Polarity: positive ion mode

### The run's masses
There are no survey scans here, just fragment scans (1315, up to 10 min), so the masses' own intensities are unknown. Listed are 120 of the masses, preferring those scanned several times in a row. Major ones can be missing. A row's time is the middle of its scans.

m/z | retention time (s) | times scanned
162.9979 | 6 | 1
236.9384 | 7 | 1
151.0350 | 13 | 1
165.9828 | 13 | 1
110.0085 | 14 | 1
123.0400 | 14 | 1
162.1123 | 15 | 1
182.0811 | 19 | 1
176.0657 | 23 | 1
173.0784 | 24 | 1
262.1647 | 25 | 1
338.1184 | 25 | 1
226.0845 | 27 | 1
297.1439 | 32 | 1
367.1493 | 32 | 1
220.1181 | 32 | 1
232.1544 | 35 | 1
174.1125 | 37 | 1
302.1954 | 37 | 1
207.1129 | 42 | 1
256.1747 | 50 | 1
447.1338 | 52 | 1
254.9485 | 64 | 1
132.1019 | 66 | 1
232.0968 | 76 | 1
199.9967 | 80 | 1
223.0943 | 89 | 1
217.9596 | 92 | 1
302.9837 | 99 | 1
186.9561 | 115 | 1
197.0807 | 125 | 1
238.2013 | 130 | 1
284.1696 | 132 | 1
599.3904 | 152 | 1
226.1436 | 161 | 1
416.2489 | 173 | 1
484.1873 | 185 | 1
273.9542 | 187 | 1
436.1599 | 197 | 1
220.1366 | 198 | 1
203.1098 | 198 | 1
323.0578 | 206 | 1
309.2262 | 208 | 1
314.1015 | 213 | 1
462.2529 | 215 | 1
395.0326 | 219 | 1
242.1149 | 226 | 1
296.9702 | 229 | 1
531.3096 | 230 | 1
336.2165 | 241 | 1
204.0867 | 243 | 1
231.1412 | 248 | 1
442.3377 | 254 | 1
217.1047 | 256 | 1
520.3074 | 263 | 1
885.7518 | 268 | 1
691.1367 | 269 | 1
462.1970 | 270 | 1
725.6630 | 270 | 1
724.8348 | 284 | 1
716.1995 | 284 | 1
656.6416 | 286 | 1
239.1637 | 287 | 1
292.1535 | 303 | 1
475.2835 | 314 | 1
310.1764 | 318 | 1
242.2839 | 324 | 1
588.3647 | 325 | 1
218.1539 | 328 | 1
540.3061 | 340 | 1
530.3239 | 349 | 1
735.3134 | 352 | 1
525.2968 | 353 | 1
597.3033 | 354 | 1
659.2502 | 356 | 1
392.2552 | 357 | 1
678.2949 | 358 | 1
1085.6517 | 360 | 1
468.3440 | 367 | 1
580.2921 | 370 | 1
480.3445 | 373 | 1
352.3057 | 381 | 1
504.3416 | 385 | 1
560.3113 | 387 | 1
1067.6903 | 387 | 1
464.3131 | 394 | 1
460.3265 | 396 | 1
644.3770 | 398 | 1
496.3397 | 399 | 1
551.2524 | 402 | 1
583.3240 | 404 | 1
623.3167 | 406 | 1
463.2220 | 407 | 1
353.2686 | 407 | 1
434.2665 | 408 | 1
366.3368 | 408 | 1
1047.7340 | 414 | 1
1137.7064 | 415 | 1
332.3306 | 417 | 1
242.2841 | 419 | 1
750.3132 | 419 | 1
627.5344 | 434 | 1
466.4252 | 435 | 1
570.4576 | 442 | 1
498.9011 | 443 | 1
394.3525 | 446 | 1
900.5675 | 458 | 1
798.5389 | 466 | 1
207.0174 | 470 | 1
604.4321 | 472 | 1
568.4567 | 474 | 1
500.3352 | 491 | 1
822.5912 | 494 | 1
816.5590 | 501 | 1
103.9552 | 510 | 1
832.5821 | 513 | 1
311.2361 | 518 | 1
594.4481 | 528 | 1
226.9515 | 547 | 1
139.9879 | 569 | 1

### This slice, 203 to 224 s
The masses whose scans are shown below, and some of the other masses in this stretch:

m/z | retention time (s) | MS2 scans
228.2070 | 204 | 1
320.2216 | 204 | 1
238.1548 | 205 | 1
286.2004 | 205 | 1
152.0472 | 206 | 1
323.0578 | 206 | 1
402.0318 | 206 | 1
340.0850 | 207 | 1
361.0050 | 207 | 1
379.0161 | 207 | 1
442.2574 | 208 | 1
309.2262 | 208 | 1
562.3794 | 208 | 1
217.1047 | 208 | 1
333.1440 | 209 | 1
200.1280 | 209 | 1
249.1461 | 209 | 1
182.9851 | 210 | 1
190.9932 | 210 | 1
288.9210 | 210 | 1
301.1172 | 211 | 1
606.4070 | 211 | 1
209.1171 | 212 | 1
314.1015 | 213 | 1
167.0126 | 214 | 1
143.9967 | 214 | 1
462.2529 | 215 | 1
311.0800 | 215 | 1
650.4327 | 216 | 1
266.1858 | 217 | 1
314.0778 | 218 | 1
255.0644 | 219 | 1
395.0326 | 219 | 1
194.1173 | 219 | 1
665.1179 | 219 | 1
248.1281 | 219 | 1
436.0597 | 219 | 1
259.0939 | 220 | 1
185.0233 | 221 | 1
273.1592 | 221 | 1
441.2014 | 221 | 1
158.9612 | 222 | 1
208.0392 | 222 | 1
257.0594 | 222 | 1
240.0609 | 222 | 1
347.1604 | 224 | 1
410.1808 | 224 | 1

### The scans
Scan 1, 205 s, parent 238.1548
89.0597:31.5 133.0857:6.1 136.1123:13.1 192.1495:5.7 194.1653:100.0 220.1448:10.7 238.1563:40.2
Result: C12H20N3O2+; most likely C12H19N3O2 as [M+H]+. No structure assigned. (p = 0.88).
Fragment ions: 136.1123 = C9H14N+ (loss of C3H6N2O2) | 192.1495 = C11H18N3+ (loss of CH2O2) | 194.1653 = C11H20N3+ (loss of CO2) | 220.1448 = C12H18N3O+ (loss of H2O) | 238.1563 = C12H20N3O2+ (precursor)

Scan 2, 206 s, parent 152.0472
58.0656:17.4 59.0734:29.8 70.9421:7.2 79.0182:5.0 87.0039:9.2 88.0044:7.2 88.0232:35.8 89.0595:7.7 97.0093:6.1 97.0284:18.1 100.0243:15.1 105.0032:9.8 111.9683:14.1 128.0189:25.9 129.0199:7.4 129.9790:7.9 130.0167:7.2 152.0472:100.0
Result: Ion formula probably C6H11KNO+. Another ion of the same compound would help confirm this.

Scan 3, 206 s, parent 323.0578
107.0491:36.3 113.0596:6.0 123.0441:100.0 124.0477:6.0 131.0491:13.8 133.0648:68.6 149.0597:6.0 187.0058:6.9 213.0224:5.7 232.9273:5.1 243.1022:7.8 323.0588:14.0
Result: C15H15O6S+; most likely C15H14O6S as [M+H]+. No structure assigned. (p = 0.99).
Chance of each structure for C15H14O6S [M+H]+: 31% O=S(=O)(O)Oc1ccc(C2COc3cc(O)ccc3C2)cc1 | 69% other
Fragment ions: 107.0491 = C7H7O+ | 113.0596 = C6H9O2+ | 123.0441 = C7H7O2+ | 131.0491 = C9H7O+ (loss of C6H8O5S) | 133.0648 = C9H9O+ (loss of C6H6O5S) | 149.0597 = C9H9O2+ (loss of C6H6O4S) | 187.0058 = C7H7O4S+ (loss of C8H8O2) | 213.0224 = C9H9O4S+ (loss of C6H6O2) | 243.1022 = C15H15O3+ (loss of SO3) | 323.0588 = C15H15O6S+ (precursor)

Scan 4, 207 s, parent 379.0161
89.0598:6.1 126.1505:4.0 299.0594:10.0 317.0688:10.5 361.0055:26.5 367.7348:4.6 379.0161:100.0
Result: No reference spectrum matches. Formula: undetermined. Neutral losses: H2O to 361.0055, SO3 to 299.0594. Low-mass fragments fit 89.0598 C4H9O2+.

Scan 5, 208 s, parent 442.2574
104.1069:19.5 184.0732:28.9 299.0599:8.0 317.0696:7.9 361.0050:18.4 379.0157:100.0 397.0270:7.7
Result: Ion formula probably C19H41NO8P+. Some main peaks are unassigned, so the spectrum may be mixed.

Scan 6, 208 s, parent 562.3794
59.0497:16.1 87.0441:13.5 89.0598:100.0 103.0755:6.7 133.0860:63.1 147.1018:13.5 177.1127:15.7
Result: C25H56NO12+; most likely C25H52O12 as [M+NH4]+. No structure assigned. (p = 0.99).
Chance of each structure for C25H52O12 [M+NH4]+: 6% CC(C)OCCOCCOCCOCCOCCOCCOCCOCCOCCOCCOCCO | 5% CCOCCOCCOCCOCCOCCOCCOCCOCCOCCOCCOCCOC | 4% CC(COCCOCCOCCOCCOCCO)OCC(C)OCC(C)OCCOCCOCCO (in silico) | 85% other
Fragment ions: 59.0497 = C3H7O+ | 87.0441 = C4H7O2+ | 89.0598 = C4H9O2+ | 103.0755 = C5H11O2+ | 133.0860 = C6H13O3+ | 147.1018 = C7H15O3+ | 177.1127 = C8H17O4+

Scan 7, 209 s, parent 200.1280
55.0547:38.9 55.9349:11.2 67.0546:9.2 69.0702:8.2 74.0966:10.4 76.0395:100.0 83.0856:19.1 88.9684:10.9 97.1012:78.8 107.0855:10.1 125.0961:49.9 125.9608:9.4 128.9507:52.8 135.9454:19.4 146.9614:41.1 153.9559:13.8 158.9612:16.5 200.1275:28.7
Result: Ion formula C10H18NO3+; adduct and structure open. (p = 1.00). Class: Carboxylic acids and derivatives.
Fragment ions: 55.0547 = C4H7+ (loss of C6H11NO3) | 67.0546 = C5H7+ (loss of C5H11NO3) | 69.0702 = C5H9+ (loss of C5H9NO3) | 74.0966 = C4H12N+ (loss of C6H6O3) | 76.0395 = C2H6NO2+ (loss of C8H12O) | 83.0856 = C6H11+ (loss of C4H7NO3) | 97.1012 = C7H13+ (loss of C3H5NO3) | 107.0855 = C8H11+ (loss of C2H7NO3) | 125.0961 = C8H13O+ (loss of C2H5NO2) | 200.1275 = C10H18NO3+ (precursor)

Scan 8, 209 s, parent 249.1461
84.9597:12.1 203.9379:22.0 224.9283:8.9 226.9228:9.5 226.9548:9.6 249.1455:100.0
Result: Reads as inorganic or metal-containing ion. (p = 0.80)

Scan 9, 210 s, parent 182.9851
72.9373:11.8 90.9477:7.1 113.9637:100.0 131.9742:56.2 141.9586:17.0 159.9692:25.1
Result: Reads as inorganic or metal-containing ion. (p = 0.80)

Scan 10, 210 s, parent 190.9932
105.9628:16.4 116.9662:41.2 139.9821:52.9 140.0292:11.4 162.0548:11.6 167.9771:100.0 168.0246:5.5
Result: Reads as inorganic or metal-containing ion. (p = 0.80)

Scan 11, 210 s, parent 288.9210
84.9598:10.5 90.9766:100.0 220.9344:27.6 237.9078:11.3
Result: Reads as inorganic or metal-containing ion. (p = 0.80)

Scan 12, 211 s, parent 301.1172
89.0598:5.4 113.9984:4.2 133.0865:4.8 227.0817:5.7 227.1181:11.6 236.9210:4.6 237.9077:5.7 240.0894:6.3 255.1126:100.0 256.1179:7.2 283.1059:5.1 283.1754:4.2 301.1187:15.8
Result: C16H17N2O4+; most likely C16H16N2O4 as [M+H]+. No structure assigned. (p = 0.81).
Chance of each structure for C16H16N2O4 [M+H]+: 5% C=CC1=C(C)C(=CC2=C(C)C(=CCC(=O)O)C(=O)N2)NC1=O (in silico) | 5% C=CC1=C(C)C(=O)NC1=CC1=C(C)C(=CCC(=O)O)C(=O)N1 (in silico) | 90% other
Fragment ions: 227.0817 = C13H11N2O2+ (loss of C3H6O2) | 227.1181 = C14H15N2O+ (loss of C2H2O3) | 255.1126 = C15H15N2O2+ (loss of CH2O2) | 301.1187 = C16H17N2O4+ (precursor)

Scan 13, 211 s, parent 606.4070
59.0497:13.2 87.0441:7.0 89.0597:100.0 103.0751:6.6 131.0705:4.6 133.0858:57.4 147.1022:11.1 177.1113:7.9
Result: C27H60NO13+; most likely C27H56O13 as [M+NH4]+. No structure assigned. (p = 0.97).
Fragment ions: 59.0497 = C3H7O+ | 87.0441 = C4H7O2+ | 89.0597 = C4H9O2+ | 103.0751 = C5H11O2+ | 131.0705 = C6H11O3+ | 133.0858 = C6H13O3+ | 147.1022 = C7H15O3+ | 177.1113 = C8H17O4+

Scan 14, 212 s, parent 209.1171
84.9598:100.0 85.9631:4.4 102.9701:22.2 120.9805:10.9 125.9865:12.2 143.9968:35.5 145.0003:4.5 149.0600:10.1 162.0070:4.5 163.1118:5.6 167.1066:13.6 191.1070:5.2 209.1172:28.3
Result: Ion formula C12H17O3+; adduct and structure open. A better scan would help confirm this. Some main peaks are unassigned, so the spectrum may be mixed.

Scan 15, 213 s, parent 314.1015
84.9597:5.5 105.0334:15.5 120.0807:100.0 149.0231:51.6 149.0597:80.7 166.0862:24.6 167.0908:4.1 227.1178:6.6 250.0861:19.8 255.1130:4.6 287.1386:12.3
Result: [M+H]+ of C17H15NO5, probably 2-[(1-carboxy-2-phenylethyl)carbamoyl]benzoic acid, O=C(O)c1ccccc1C(=O)NC(Cc1ccccc1)C(=O)O. (p = 0.75).
Chance of each structure for C17H15NO5 [M+H]+: 75% 2-[(1-carboxy-2-phenylethyl)carbamoyl]benzoic acid, O=C(O)c1ccccc1C(=O)NC(Cc1ccccc1)C(=O)O | 25% other
Fragment ions: 105.0334 = C7H5O+ benzoyl | 120.0807 = C8H10N+ phenylalanine immonium | 149.0231 = C8H5O3+ (*C(=O)c1ccccc1C(=O)O) | 149.0597 = C9H9O2+ (*C(Cc1ccccc1)C(=O)O) | 166.0862 = C9H12NO2+ (*NC(Cc1ccccc1)C(=O)O) | 250.0861 = C16H12NO2+ (loss of CH2O2 + H2O)

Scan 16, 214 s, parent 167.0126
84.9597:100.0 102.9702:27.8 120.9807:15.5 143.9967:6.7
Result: Reads as inorganic or metal-containing ion. (p = 0.80)

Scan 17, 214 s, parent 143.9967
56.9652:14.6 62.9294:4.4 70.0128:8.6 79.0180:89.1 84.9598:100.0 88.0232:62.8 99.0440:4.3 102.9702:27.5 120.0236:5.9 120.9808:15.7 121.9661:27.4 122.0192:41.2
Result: Reads as inorganic or metal-containing ion. A better scan would help confirm this. (p = 0.78)

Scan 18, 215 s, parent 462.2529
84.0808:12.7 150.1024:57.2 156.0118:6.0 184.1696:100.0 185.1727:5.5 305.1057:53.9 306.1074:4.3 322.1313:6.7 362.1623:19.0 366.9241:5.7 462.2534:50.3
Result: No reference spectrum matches. Formula: undetermined. Low-mass fragments fit 150.1024 C8H12N3+, 84.0808 C5H10N+.

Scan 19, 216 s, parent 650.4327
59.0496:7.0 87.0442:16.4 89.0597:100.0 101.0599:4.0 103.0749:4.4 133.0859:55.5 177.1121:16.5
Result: C29H64NO14+; most likely C29H60O14 as [M+NH4]+. No structure assigned. (p = 0.92).
Fragment ions: 59.0496 = C3H7O+ | 87.0442 = C4H7O2+ | 89.0597 = C4H9O2+ | 101.0599 = C5H9O2+ | 103.0749 = C5H11O2+ | 133.0859 = C6H13O3+ | 177.1121 = C8H17O4+

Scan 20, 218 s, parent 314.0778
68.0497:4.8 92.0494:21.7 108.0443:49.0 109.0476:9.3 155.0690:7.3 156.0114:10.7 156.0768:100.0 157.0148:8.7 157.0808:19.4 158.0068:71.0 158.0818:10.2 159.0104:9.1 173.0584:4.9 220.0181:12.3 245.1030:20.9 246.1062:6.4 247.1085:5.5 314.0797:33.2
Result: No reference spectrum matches. Formula: undetermined. Low-mass fragments fit 158.0818 C7H12NO3+, 156.0768 C6H10N3O2+, 108.0443 C6H6NO+, 92.0494 C6H6N+.

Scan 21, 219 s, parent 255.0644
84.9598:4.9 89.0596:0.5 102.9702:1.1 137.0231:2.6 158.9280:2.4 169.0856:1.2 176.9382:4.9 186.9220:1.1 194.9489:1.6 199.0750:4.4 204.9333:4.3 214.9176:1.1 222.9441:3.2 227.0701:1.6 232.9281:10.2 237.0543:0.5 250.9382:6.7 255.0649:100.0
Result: Reads as inorganic or metal-containing ion. (p = 0.80)

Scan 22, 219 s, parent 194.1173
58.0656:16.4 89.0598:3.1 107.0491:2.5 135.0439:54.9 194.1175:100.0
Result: Tentatively (4-carboxyphenyl)methyl-trimethylazanium, C[N+](C)(C)Cc1ccc(C(=O)O)cc1 (C11H16NO2, [M]+). (p = 0.58).
Chance of each structure for C11H16NO2 [M]+: 58% (4-carboxyphenyl)methyl-trimethylazanium, C[N+](C)(C)Cc1ccc(C(=O)O)cc1 | 6% (3-carboxyphenyl)methyl-trimethylazanium, C[N+](C)(C)Cc1cccc(C(=O)O)c1 | 36% other
Fragment ions: 58.0656 = C3H8N+ (loss of C8H8O2) | 107.0491 = C7H7O+ (loss of C4H9NO) | 135.0439 = C8H7O2+ (loss of C3H9N) | 194.1175 = C11H16NO2+ (precursor)

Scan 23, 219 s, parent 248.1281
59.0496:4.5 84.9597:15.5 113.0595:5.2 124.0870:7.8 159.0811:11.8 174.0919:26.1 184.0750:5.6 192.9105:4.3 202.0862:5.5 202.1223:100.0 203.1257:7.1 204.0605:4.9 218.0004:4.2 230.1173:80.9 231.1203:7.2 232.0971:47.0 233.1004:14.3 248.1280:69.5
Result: Ion formula C14H18NO3+; adduct and structure open. (p = 1.00).
Fragment ions: 59.0496 = C3H7O+ (loss of C11H11NO2) | 113.0595 = C6H9O2+ (loss of C8H9NO) | 159.0811 = C11H11O+ (loss of C3H7NO2) | 174.0919 = C11H12NO+ (loss of C3H6O2) | 184.0750 = C12H10NO+ | 202.0862 = C12H12NO2+ (loss of C2H6O) | 202.1223 = C13H16NO+ (loss of CH2O2) | 230.1173 = C14H16NO2+ (loss of H2O) | 232.0971 = C13H14NO3+ (loss of CH4) | 248.1280 = C14H18NO3+ (precursor)

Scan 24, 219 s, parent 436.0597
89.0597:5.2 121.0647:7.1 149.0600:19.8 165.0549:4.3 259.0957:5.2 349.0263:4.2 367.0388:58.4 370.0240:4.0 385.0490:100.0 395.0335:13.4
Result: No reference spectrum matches. Formula: undetermined. Low-mass fragments fit 121.0647 C8H9O+, 89.0597 C4H9O2+.

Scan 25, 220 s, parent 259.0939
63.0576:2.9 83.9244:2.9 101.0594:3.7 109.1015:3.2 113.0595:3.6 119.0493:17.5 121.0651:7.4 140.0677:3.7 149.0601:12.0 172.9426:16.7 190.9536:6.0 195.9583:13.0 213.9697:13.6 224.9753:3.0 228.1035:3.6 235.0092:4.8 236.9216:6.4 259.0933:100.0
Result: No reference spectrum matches. Formula: undetermined. Low-mass fragments fit 121.0651 C8H9O+, 113.0595 C6H9O2+, 109.1015 C8H13+, 101.0594 C5H9O2+.

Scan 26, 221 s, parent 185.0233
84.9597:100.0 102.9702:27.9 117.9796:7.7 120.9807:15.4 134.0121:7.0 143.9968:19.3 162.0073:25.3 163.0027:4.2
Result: Probably not a sample metabolite as such: calcium adduct ion, CaC5H9N2O3+. (p = 0.93)

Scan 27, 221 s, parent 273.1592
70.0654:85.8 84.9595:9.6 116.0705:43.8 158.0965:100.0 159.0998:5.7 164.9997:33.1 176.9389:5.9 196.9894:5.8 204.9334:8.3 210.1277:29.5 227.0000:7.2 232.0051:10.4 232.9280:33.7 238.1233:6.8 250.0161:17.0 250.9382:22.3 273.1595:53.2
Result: Ion formula probably C16H21N2O2+. (p = 0.64).
Fragment ions: 70.0654 = C4H8N+ | 116.0705 = C5H10NO2+ (loss of C11H11N) | 158.0965 = C11H12N+ (loss of C5H9NO2) | 210.1277 = C15H16N+ (loss of CH5NO2) | 238.1233 = C16H16NO+ (loss of H2O + NH3) | 273.1595 = C16H21N2O2+ (precursor)

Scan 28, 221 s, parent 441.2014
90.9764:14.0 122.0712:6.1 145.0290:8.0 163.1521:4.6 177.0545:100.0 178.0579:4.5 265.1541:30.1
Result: [M+H]+ of C24H28N2O6, probably Diferuloyl putrescine, COc1cc(C=CC(=O)NCCCCNC(=O)C=Cc2ccc(O)c(OC)c2)ccc1O. (p = 0.89). Class: Cinnamic acids and derivatives. A better scan would help confirm this.
Chance of each structure for C24H28N2O6 [M+H]+: 89% Diferuloyl putrescine, COc1cc(C=CC(=O)NCCCCNC(=O)C=Cc2ccc(O)c(OC)c2)ccc1O | 11% other
Fragment ions: 145.0290 = C9H5O2+ | 177.0545 = C10H9O3+ feruloyl acylium | 265.1541 = C14H21N2O3+ (*NCCCCNC(=O)C=Cc1ccc(O)c(OC)c1)

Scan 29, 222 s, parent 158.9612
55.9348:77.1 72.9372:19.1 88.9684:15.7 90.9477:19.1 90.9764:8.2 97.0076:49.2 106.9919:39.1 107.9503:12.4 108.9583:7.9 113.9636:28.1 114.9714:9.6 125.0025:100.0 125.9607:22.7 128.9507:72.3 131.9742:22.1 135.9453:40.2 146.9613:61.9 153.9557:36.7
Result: Reads as inorganic or metal-containing ion. (p = 0.80)

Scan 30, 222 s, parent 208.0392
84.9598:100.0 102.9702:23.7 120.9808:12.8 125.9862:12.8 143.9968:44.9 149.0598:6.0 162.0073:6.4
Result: Probably not a sample metabolite as such: calcium adduct ion, CaC7H10N3O2+. (p = 0.80)

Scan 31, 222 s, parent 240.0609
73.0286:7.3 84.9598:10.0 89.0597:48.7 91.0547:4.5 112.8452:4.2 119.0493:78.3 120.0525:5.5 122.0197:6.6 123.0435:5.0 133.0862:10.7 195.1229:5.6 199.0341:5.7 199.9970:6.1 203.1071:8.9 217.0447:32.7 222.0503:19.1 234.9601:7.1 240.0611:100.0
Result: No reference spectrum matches. Formula: undetermined. Neutral losses: H2O to 222.0503. Low-mass fragments fit 89.0597 C4H9O2+, 73.0286 C3H5O2+.

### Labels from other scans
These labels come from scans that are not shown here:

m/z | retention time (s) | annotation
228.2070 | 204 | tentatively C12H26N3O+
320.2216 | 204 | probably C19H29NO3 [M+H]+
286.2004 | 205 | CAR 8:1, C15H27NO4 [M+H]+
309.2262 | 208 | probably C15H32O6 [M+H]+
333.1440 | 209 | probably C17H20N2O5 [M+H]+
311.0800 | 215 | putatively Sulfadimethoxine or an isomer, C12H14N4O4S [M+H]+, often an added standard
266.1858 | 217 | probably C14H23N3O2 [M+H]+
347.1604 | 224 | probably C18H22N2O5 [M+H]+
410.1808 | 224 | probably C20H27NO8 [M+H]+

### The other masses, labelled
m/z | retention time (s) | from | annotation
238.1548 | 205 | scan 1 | probably C12H19N3O2 [M+H]+
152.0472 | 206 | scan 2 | tentatively C6H11KNO+
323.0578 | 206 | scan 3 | probably C15H14O6S [M+H]+
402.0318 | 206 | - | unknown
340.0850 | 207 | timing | probably [M+NH4]+ of the molecule that gives 323.0578 (C15H14O6S)
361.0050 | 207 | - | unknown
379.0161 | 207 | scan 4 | unknown
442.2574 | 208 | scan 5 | tentatively C19H41NO8P+ (the spectrum may be mixed)
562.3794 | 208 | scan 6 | probably C25H52O12 [M+NH4]+, in a PEG-type series, so probably a contaminant
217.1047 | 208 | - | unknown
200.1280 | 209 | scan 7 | C10H18NO3+
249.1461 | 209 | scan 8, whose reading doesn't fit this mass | unknown
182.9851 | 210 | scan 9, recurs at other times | probably an inorganic or metal-containing ion (perhaps background, or a peak's tail)
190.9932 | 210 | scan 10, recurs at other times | probably an inorganic or metal-containing ion (perhaps background, or a peak's tail)
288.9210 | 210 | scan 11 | probably an inorganic or metal-containing ion
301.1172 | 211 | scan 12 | probably C16H16N2O4 [M+H]+
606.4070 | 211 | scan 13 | probably C27H56O13 [M+NH4]+, in a PEG-type series, so probably a contaminant
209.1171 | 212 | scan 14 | probably C12H17O3+ (the spectrum may be mixed)
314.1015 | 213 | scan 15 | likely 2-[(1-carboxy-2-phenylethyl)carbamoyl]benzoic acid, C17H15NO5 [M+H]+
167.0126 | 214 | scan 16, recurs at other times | probably an inorganic or metal-containing ion (perhaps background, or a peak's tail)
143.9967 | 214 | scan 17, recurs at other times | probably an inorganic or metal-containing ion (perhaps background, or a peak's tail)
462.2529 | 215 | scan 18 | unknown
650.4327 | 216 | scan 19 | probably C29H60O14 [M+NH4]+, in a PEG-type series, so probably a contaminant
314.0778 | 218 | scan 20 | unknown
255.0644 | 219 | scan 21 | probably an inorganic or metal-containing ion
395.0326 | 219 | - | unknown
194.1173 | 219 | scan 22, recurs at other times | tentatively (4-carboxyphenyl)methyl-trimethylazanium, C11H16NO2 [M]+, usually a lab contaminant (perhaps background, or a peak's tail)
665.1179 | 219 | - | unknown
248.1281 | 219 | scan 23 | C14H18NO3+
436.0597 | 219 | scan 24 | unknown
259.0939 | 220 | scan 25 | unknown
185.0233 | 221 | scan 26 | probably a calcium adduct ion
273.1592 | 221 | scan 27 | tentatively C16H21N2O2+
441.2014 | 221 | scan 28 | likely Diferuloyl putrescine, C24H28N2O6 [M+H]+
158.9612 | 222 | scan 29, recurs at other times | probably an inorganic or metal-containing ion (perhaps background, or a peak's tail)
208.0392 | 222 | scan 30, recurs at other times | probably a calcium adduct ion (perhaps background, or a peak's tail)
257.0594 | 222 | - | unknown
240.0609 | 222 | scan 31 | unknown

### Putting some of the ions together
- At 206 s, 2 masses probably come from one molecule, C15H14O6S: 323.0578 [M+H]+ and 340.0850 [M+NH4]+.